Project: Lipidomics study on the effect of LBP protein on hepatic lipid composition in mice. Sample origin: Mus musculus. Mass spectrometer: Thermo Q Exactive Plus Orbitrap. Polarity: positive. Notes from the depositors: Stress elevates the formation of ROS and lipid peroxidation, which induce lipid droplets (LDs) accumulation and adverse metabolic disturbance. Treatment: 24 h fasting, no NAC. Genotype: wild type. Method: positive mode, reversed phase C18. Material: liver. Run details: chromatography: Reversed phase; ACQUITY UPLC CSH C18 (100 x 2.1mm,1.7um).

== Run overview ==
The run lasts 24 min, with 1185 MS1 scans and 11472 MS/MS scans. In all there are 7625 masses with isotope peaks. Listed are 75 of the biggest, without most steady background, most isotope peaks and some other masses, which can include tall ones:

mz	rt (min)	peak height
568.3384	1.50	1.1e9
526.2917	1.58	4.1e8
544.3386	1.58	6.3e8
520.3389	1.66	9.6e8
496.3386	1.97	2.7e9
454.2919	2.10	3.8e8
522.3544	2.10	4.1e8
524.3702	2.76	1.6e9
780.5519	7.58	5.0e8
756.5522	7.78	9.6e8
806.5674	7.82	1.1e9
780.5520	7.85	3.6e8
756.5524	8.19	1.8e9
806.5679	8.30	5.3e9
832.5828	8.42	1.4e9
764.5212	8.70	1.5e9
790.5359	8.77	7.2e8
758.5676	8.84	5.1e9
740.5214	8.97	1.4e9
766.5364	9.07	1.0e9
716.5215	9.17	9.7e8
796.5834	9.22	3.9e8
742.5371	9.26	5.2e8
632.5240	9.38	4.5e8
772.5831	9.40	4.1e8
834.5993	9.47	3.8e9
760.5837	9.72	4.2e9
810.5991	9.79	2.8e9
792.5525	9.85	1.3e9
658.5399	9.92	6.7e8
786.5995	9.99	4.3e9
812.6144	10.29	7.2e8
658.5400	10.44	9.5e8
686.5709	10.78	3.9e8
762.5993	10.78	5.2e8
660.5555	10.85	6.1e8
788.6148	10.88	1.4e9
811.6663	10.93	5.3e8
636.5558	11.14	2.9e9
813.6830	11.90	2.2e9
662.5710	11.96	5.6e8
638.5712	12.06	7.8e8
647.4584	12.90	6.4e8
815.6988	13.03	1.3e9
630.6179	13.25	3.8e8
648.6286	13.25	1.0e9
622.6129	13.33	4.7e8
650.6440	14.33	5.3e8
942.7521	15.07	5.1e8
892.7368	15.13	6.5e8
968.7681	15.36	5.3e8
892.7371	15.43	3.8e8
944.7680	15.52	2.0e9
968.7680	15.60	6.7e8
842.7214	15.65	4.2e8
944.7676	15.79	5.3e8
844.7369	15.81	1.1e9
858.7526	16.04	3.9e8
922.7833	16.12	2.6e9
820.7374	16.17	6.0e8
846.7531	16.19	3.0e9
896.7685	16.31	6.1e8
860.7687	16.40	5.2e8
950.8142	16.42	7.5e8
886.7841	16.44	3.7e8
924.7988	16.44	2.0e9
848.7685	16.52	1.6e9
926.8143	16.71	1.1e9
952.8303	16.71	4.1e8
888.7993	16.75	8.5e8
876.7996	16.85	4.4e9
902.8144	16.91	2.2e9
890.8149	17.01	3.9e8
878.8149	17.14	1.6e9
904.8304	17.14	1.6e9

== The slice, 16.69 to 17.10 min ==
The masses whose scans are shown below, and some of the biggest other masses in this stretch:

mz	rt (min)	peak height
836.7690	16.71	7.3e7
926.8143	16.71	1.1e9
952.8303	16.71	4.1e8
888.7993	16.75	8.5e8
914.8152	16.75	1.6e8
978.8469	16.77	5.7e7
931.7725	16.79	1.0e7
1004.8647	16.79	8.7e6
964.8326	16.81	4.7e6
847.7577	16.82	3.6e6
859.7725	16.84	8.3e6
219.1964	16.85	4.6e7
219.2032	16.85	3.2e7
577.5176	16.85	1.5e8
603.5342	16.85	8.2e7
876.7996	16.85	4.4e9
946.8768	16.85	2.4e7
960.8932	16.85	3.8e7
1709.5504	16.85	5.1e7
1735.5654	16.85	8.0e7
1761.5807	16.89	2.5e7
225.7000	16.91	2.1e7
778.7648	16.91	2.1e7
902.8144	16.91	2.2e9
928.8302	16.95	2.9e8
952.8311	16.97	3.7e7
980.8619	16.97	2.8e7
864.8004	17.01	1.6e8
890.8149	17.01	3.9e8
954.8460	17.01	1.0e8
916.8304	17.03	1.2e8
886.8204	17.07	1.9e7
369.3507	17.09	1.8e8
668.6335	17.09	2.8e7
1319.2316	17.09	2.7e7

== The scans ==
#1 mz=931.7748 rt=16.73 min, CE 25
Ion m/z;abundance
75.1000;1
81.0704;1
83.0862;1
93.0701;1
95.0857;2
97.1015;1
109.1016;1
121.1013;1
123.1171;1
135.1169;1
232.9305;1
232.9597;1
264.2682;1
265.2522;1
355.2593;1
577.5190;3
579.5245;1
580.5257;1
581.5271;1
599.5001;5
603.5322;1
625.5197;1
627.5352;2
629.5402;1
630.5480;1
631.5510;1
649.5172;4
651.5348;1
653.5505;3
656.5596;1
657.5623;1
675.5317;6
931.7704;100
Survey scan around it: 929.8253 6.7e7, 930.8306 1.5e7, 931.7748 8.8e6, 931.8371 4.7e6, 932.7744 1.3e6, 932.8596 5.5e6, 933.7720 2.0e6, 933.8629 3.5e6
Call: Ion C59H104NaO6+, likely [M+Na]+ of C59H104O6; structure open.
Peaks: m/z 81.0704 C6H9+ | m/z 83.0862 C6H11+ | m/z 93.0701 C7H9+ | m/z 95.0857 C7H11+ | m/z 97.1015 C7H13+ | m/z 109.1016 C8H13+ | m/z 121.1013 C9H13+ | m/z 123.1171 C9H15+ | m/z 135.1169 C10H15+ | m/z 265.2522 C18H33O+ | m/z 581.5271 C38H70NaO2+ | m/z 599.5001 C37H68NaO4+ | m/z 603.5322 C37H72NaO4+ | m/z 649.5172 C41H70NaO4+ | m/z 657.5623 C44H74NaO2+ | m/z 675.5317 C43H72NaO4+ | m/z 931.7704 C59H104NaO6+ precursor

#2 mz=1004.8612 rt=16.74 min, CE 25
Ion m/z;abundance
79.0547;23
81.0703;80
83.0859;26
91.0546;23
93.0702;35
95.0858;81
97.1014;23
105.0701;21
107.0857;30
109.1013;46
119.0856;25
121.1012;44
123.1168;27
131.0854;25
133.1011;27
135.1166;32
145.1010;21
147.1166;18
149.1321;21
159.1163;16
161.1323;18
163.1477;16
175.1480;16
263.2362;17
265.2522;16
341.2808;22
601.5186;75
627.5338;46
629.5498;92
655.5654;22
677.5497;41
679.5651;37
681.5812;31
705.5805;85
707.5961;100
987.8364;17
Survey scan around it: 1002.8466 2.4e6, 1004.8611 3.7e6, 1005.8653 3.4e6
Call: Ion C65H114NO6+, likely [M+NH4]+ of C65H110O6; structure open. Likely class: Glycerolipids.
Peaks: m/z 79.0547 C6H7+ | m/z 81.0703 C6H9+ | m/z 83.0859 C6H11+ | m/z 91.0546 C7H7+ | m/z 93.0702 C7H9+ | m/z 95.0858 C7H11+ | m/z 97.1014 C7H13+ | m/z 105.0701 C8H9+ | m/z 107.0857 C8H11+ | m/z 109.1013 C8H13+ | m/z 119.0856 C9H11+ | m/z 121.1012 C9H13+ | m/z 123.1168 C9H15+ | m/z 131.0854 C10H11+ | m/z 133.1011 C10H13+ | m/z 135.1166 C10H15+ | m/z 145.1010 C11H13+ | m/z 147.1166 C11H15+ | m/z 149.1321 C11H17+ | m/z 159.1163 C12H15+ | m/z 161.1323 C12H17+ | m/z 163.1477 C12H19+ | m/z 175.1480 C13H19+ | m/z 265.2522 C18H33O+ | m/z 601.5186 C39H69O4+ | m/z 627.5338 C41H71O4+ | m/z 629.5498 C41H73O4+ | m/z 655.5654 C43H75O4+ | m/z 677.5497 C45H73O4+ | m/z 679.5651 C45H75O4+ | m/z 681.5812 C45H77O4+ | m/z 705.5805 C47H77O4+ | m/z 707.5961 C47H79O4+ | m/z 987.8364 C65H111O6+ loss of NH3

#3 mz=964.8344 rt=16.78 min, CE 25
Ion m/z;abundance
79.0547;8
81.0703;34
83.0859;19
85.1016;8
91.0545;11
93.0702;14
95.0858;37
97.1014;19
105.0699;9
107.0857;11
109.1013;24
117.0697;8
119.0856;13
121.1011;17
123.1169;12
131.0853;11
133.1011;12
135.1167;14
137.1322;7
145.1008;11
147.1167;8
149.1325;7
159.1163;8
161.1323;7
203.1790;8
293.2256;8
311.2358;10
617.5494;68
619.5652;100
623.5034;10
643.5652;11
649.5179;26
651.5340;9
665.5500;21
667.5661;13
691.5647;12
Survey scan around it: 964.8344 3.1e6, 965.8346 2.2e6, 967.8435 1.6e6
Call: triacylglycerol; TG 59:7; C62H106O6; [M+NH4]+.
Peaks: m/z 79.0547 C6H7+ | m/z 81.0703 C6H9+ | m/z 83.0859 C6H11+ | m/z 85.1016 C6H13+ | m/z 91.0545 C7H7+ | m/z 93.0702 C7H9+ | m/z 95.0858 C7H11+ | m/z 97.1014 C7H13+ | m/z 105.0699 C8H9+ | m/z 107.0857 C8H11+ | m/z 109.1013 C8H13+ | m/z 117.0697 C9H9+ | m/z 119.0856 C9H11+ | m/z 121.1011 C9H13+ | m/z 123.1169 C9H15+ | m/z 131.0853 C10H11+ | m/z 133.1011 C10H13+ | m/z 135.1167 C10H15+ | m/z 137.1322 C10H17+ | m/z 145.1008 C11H13+ | m/z 147.1167 C11H15+ | m/z 149.1325 C11H17+ | m/z 159.1163 C12H15+ | m/z 161.1323 C12H17+ | m/z 203.1790 C15H23+ | m/z 293.2256 C22H29+ | m/z 617.5494 C40H73O4+ | m/z 619.5652 C40H75O4+ | m/z 623.5034 C41H67O4+ | m/z 643.5652 C42H75O4+ | m/z 649.5179 C43H69O4+ | m/z 651.5340 C43H71O4+ | m/z 665.5500 C44H73O4+ | m/z 667.5661 C44H75O4+ | m/z 691.5647 C46H75O4+

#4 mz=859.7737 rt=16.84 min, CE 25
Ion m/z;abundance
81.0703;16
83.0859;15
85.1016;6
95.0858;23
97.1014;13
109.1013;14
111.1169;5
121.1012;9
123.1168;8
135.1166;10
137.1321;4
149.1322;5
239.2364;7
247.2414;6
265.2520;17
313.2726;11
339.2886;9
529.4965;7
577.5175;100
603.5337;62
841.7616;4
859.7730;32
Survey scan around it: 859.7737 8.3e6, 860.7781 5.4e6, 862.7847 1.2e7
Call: Ion C55H103O6+, likely [M+H]+ of C55H102O6; structure open.
Peaks: m/z 81.0703 C6H9+ | m/z 83.0859 C6H11+ | m/z 85.1016 C6H13+ | m/z 95.0858 C7H11+ | m/z 97.1014 C7H13+ | m/z 109.1013 C8H13+ | m/z 111.1169 C8H15+ | m/z 121.1012 C9H13+ | m/z 123.1168 C9H15+ | m/z 135.1166 C10H15+ | m/z 149.1322 C11H17+ | m/z 239.2364 C16H31O+ | m/z 247.2414 C18H31+ | m/z 265.2520 C18H33O+ | m/z 339.2886 C21H39O3+ | m/z 529.4965 C36H65O2+ | m/z 577.5175 C37H69O4+ | m/z 603.5337 C39H71O4+ | m/z 859.7730 C55H103O6+ precursor

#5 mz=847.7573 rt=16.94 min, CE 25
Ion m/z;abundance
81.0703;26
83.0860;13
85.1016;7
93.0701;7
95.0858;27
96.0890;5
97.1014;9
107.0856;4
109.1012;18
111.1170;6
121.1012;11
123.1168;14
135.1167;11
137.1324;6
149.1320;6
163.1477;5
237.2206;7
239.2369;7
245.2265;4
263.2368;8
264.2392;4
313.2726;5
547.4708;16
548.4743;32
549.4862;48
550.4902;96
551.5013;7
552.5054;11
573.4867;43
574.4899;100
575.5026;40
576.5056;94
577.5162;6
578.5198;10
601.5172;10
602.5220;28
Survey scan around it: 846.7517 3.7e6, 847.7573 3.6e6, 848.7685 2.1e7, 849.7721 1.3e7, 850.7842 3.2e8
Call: Ion formula C53H100NO6+; adduct and structure open. What was isolated is the M+1 isotope of that ion.

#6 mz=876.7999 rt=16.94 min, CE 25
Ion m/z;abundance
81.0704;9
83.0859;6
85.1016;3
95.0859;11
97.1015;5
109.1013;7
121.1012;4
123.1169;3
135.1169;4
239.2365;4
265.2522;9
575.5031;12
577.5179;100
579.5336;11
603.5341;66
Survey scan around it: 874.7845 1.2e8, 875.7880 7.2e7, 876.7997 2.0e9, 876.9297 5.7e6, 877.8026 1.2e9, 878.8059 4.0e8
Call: Elutes with scan 4, and the two masses fit one molecule, C55H102O6, as [M+H]+ there and [M+NH4]+ here. Level 3: TG 52:2 | C55H102O6 | [M+NH4]+. Only the total of carbons and double bonds is known.
Peaks: m/z 81.0704 C6H9+ | m/z 83.0859 C6H11+ | m/z 95.0859 C7H11+ | m/z 97.1015 C7H13+ | m/z 109.1013 C8H13+ | m/z 121.1012 C9H13+ | m/z 265.2522 C18H33O+ | m/z 575.5031 C37H67O4+ | m/z 577.5179 C37H69O4+ | m/z 579.5336 C37H71O4+ | m/z 603.5341 C39H71O4+

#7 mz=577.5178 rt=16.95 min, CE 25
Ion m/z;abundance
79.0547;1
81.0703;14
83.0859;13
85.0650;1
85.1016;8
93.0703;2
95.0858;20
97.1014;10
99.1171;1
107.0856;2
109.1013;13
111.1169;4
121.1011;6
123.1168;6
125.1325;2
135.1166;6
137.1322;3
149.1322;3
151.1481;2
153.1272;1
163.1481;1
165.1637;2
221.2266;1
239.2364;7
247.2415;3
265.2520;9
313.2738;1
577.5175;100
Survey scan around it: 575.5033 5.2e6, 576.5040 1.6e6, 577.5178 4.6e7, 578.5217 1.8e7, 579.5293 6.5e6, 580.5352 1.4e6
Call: Elutes with scan 6, which has this ion among its fragments, so it may be a piece broken off in the ion source. Going by this scan only: Ion formula C37H69O4+; adduct and structure open. Likely class: Glycerolipids.
Peaks: m/z 79.0547 C6H7+ | m/z 81.0703 C6H9+ | m/z 83.0859 C6H11+ | m/z 85.1016 C6H13+ | m/z 93.0703 C7H9+ | m/z 95.0858 C7H11+ | m/z 97.1014 C7H13+ | m/z 99.1171 C7H15+ | m/z 107.0856 C8H11+ | m/z 109.1013 C8H13+ | m/z 111.1169 C8H15+ | m/z 121.1011 C9H13+ | m/z 123.1168 C9H15+ | m/z 125.1325 C9H17+ | m/z 135.1166 C10H15+ | m/z 137.1322 C10H17+ | m/z 149.1322 C11H17+ | m/z 151.1481 C11H19+ | m/z 153.1272 C10H17O+ | m/z 163.1481 C12H19+ | m/z 165.1637 C12H21+ | m/z 221.2266 C16H29+ | m/z 239.2364 C16H31O+ | m/z 247.2415 C18H31+ | m/z 265.2520 C18H33O+ | m/z 313.2738 C19H37O3+ | m/z 577.5175 C37H69O4+ precursor

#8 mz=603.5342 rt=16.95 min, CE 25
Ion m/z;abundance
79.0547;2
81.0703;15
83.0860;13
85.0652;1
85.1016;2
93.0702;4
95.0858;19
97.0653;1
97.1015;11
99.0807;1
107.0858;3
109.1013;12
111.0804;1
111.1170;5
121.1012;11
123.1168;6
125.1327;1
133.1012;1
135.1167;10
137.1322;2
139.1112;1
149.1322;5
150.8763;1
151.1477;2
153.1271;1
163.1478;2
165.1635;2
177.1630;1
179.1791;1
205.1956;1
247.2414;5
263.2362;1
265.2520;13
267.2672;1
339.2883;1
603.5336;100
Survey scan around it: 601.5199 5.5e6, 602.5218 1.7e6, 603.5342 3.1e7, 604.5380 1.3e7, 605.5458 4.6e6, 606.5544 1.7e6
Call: Appears at about the same time as scan 6, whose fragments include this mass, so it may be a piece broken off in the ion source. Going by this scan only: Ion formula C39H71O4+; adduct and structure open.
Peaks: m/z 79.0547 C6H7+ | m/z 81.0703 C6H9+ | m/z 83.0860 C6H11+ | m/z 85.0652 C5H9O+ | m/z 85.1016 C6H13+ | m/z 93.0702 C7H9+ | m/z 95.0858 C7H11+ | m/z 97.0653 C6H9O+ | m/z 97.1015 C7H13+ | m/z 99.0807 C6H11O+ | m/z 107.0858 C8H11+ | m/z 109.1013 C8H13+ | m/z 111.0804 C7H11O+ | m/z 111.1170 C8H15+ | m/z 121.1012 C9H13+ | m/z 123.1168 C9H15+ | m/z 125.1327 C9H17+ | m/z 135.1167 C10H15+ | m/z 137.1322 C10H17+ | m/z 139.1112 C9H15O+ | m/z 149.1322 C11H17+ | m/z 151.1477 C11H19+ | m/z 153.1271 C10H17O+ | m/z 163.1478 C12H19+ | m/z 165.1635 C12H21+ | m/z 247.2414 C18H31+ | m/z 265.2520 C18H33O+ | m/z 603.5336 C39H71O4+ precursor

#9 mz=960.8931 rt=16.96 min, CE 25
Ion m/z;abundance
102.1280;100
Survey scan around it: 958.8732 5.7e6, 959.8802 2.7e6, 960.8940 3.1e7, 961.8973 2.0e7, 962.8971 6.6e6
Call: Best ion formula, uncertain: C61H118NO6+.

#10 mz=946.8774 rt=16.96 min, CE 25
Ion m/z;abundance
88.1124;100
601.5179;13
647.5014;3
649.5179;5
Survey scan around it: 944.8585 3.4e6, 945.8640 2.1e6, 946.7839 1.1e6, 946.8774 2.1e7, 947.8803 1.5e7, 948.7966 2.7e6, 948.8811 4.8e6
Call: Best ion formula, uncertain: C60H116NO6+. This scan alone may not settle the call.

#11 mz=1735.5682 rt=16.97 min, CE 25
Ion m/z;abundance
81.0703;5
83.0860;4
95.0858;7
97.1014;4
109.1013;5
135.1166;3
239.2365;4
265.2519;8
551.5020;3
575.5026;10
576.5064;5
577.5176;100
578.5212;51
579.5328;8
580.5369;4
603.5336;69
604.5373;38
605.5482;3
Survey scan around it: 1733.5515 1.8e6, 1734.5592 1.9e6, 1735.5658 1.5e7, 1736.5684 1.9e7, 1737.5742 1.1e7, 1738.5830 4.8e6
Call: Appears at about the same time as scan 6, and together they fit one molecule, C55H102O6, as [M+NH4]+ there and [2M+NH4]+ here. That would make the ion C110H208NO12+.

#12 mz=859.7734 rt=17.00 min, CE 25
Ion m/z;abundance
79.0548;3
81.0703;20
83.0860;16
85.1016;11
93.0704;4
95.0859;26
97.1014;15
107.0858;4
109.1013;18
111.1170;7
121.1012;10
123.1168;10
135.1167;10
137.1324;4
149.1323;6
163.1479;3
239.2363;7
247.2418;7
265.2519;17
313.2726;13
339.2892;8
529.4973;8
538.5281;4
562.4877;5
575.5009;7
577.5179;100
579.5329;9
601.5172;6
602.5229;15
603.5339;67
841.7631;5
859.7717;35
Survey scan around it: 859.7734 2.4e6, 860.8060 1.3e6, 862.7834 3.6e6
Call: Comes out with scan 6, and the two masses fit one molecule, C55H102O6, as [M+NH4]+ there and [M+H]+ here. The ion is then C55H103O6+.
Peaks: m/z 81.0703 C6H9+ | m/z 83.0860 C6H11+ | m/z 85.1016 C6H13+ | m/z 95.0859 C7H11+ | m/z 97.1014 C7H13+ | m/z 109.1013 C8H13+ | m/z 111.1170 C8H15+ | m/z 121.1012 C9H13+ | m/z 123.1168 C9H15+ | m/z 135.1167 C10H15+ | m/z 137.1324 C10H17+ | m/z 149.1323 C11H17+ | m/z 247.2418 C18H31+ | m/z 339.2892 C21H39O3+ | m/z 529.4973 C36H65O2+ | m/z 577.5179 C37H69O4+ | m/z 603.5339 C39H71O4+ | m/z 841.7631 C55H101O5+ loss of H2O | m/z 859.7717 C55H103O6+ precursor

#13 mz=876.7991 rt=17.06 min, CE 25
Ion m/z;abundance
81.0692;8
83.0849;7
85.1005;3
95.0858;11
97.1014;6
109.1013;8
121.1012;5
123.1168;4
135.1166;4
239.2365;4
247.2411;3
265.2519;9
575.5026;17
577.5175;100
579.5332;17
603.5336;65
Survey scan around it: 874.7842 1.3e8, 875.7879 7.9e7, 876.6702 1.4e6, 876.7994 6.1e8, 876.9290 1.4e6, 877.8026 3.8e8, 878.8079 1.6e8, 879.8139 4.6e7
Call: This mass peaks at the same time as that of scan 4, and together they fit one molecule, C55H102O6, as [M+H]+ there and [M+NH4]+ here. triacylglycerol; TG 52:2; C55H102O6; [M+NH4]+.
Peaks: m/z 81.0692 C6H9+ | m/z 83.0849 C6H11+ | m/z 95.0858 C7H11+ | m/z 97.1014 C7H13+ | m/z 109.1013 C8H13+ | m/z 121.1012 C9H13+ | m/z 123.1168 C9H15+ | m/z 135.1166 C10H15+ | m/z 239.2365 C16H31O+ | m/z 575.5026 C37H67O4+ | m/z 579.5332 C37H71O4+ | m/z 603.5336 C39H71O4+

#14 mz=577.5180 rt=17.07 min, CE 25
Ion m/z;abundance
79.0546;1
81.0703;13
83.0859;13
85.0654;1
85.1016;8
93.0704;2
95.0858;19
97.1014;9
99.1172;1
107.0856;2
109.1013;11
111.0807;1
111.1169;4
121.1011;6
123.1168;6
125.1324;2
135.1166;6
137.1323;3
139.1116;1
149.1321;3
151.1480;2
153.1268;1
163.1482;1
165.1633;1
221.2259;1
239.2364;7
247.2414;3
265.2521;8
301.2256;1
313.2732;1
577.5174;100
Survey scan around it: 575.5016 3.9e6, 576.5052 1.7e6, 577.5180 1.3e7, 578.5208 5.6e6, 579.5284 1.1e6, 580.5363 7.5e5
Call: Comes out with scan 6, which has this ion among its fragments, so it may be a piece formed before the scan. From this scan alone: Ion formula C37H69O4+; adduct and structure open.
Peaks: m/z 79.0546 C6H7+ | m/z 81.0703 C6H9+ | m/z 83.0859 C6H11+ | m/z 85.0654 C5H9O+ | m/z 85.1016 C6H13+ | m/z 93.0704 C7H9+ | m/z 95.0858 C7H11+ | m/z 97.1014 C7H13+ | m/z 99.1172 C7H15+ | m/z 107.0856 C8H11+ | m/z 109.1013 C8H13+ | m/z 111.1169 C8H15+ | m/z 121.1011 C9H13+ | m/z 123.1168 C9H15+ | m/z 125.1324 C9H17+ | m/z 135.1166 C10H15+ | m/z 137.1323 C10H17+ | m/z 149.1321 C11H17+ | m/z 151.1480 C11H19+ | m/z 153.1268 C10H17O+ | m/z 163.1482 C12H19+ | m/z 165.1633 C12H21+ | m/z 221.2259 C16H29+ | m/z 239.2364 C16H31O+ | m/z 247.2414 C18H31+ | m/z 265.2521 C18H33O+ | m/z 577.5174 C37H69O4+ precursor

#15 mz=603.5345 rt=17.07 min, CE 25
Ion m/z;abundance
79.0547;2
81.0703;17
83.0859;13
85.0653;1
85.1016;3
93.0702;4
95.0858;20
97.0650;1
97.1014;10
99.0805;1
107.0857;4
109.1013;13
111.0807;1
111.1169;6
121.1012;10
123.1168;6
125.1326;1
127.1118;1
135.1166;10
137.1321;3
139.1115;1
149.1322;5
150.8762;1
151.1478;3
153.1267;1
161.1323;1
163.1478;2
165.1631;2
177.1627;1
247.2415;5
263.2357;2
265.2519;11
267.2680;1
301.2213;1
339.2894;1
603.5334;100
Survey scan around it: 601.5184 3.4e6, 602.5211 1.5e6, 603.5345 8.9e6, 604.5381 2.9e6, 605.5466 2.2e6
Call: Comes out with scan 6, whose fragments include this mass, so it may be a piece broken off in the ion source. Going by this scan only: Ion formula C39H71O4+; adduct and structure open.
Peaks: m/z 79.0547 C6H7+ | m/z 81.0703 C6H9+ | m/z 83.0859 C6H11+ | m/z 85.0653 C5H9O+ | m/z 85.1016 C6H13+ | m/z 93.0702 C7H9+ | m/z 95.0858 C7H11+ | m/z 97.0650 C6H9O+ | m/z 97.1014 C7H13+ | m/z 99.0805 C6H11O+ | m/z 107.0857 C8H11+ | m/z 109.1013 C8H13+ | m/z 111.0807 C7H11O+ | m/z 111.1169 C8H15+ | m/z 121.1012 C9H13+ | m/z 123.1168 C9H15+ | m/z 125.1326 C9H17+ | m/z 127.1118 C8H15O+ | m/z 135.1166 C10H15+ | m/z 137.1321 C10H17+ | m/z 149.1322 C11H17+ | m/z 151.1478 C11H19+ | m/z 163.1478 C12H19+ | m/z 247.2415 C18H31+ | m/z 267.2680 C18H35O+ | m/z 339.2894 C21H39O3+ | m/z 603.5334 C39H71O4+ precursor

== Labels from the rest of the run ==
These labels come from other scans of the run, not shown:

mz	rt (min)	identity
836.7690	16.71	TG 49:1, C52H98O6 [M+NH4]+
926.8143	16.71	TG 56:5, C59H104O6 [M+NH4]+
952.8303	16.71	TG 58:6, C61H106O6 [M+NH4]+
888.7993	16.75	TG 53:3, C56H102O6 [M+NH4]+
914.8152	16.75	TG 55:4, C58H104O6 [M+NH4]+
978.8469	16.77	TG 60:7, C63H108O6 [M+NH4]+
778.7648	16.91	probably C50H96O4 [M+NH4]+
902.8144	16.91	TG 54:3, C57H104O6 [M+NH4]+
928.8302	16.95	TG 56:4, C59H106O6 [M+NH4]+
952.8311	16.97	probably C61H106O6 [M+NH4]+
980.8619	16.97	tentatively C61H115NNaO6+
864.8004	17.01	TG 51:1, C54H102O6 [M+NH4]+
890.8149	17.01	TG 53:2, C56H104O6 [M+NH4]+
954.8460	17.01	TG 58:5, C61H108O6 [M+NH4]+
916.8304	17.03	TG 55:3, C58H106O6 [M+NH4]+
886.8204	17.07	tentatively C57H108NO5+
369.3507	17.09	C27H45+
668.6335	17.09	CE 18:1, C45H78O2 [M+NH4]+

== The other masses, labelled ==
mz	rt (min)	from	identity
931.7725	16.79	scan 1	probably C59H104O6 [M+Na]+
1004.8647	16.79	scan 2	probably C65H110O6 [M+NH4]+
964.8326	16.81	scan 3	TG 59:7, C62H106O6 [M+NH4]+
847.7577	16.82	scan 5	perhaps an isotope peak of C53H100NO6+
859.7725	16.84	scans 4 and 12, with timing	probably [M+H]+ of the molecule that gives 876.7996 (TG 52:2)
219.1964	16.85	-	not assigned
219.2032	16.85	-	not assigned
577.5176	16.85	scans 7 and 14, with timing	C37H69O4+, probably an in-source fragment of the molecule that gives 876.7996 (TG 52:2)
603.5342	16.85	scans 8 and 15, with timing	C39H71O4+, probably an in-source fragment of the molecule that gives 876.7996 (TG 52:2)
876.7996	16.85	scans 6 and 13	TG 52:2, C55H102O6 [M+NH4]+
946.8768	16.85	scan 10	tentatively C60H116NO6+
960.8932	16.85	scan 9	tentatively C61H118NO6+
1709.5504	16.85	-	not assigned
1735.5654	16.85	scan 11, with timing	probably [2M+NH4]+ of the molecule that gives 876.7996 (TG 52:2)
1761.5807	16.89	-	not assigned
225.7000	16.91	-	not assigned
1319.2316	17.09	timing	probably [2M+NH4]+ of the molecule that gives 668.6335 (CE 18:1)

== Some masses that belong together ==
- At 16.85 min, 5 masses probably come from one molecule, TG 52:2 (C55H102O6): 876.7996 [M+NH4]+, 859.7725 [M+H]+, 1735.5654 [2M+NH4]+, 577.5176 fragment and 603.5342 fragment.
- At 17.09 min, 2 masses probably come from one molecule, CE 18:1 (C45H78O2): 668.6335 [M+NH4]+ and 1319.2316 [2M+NH4]+.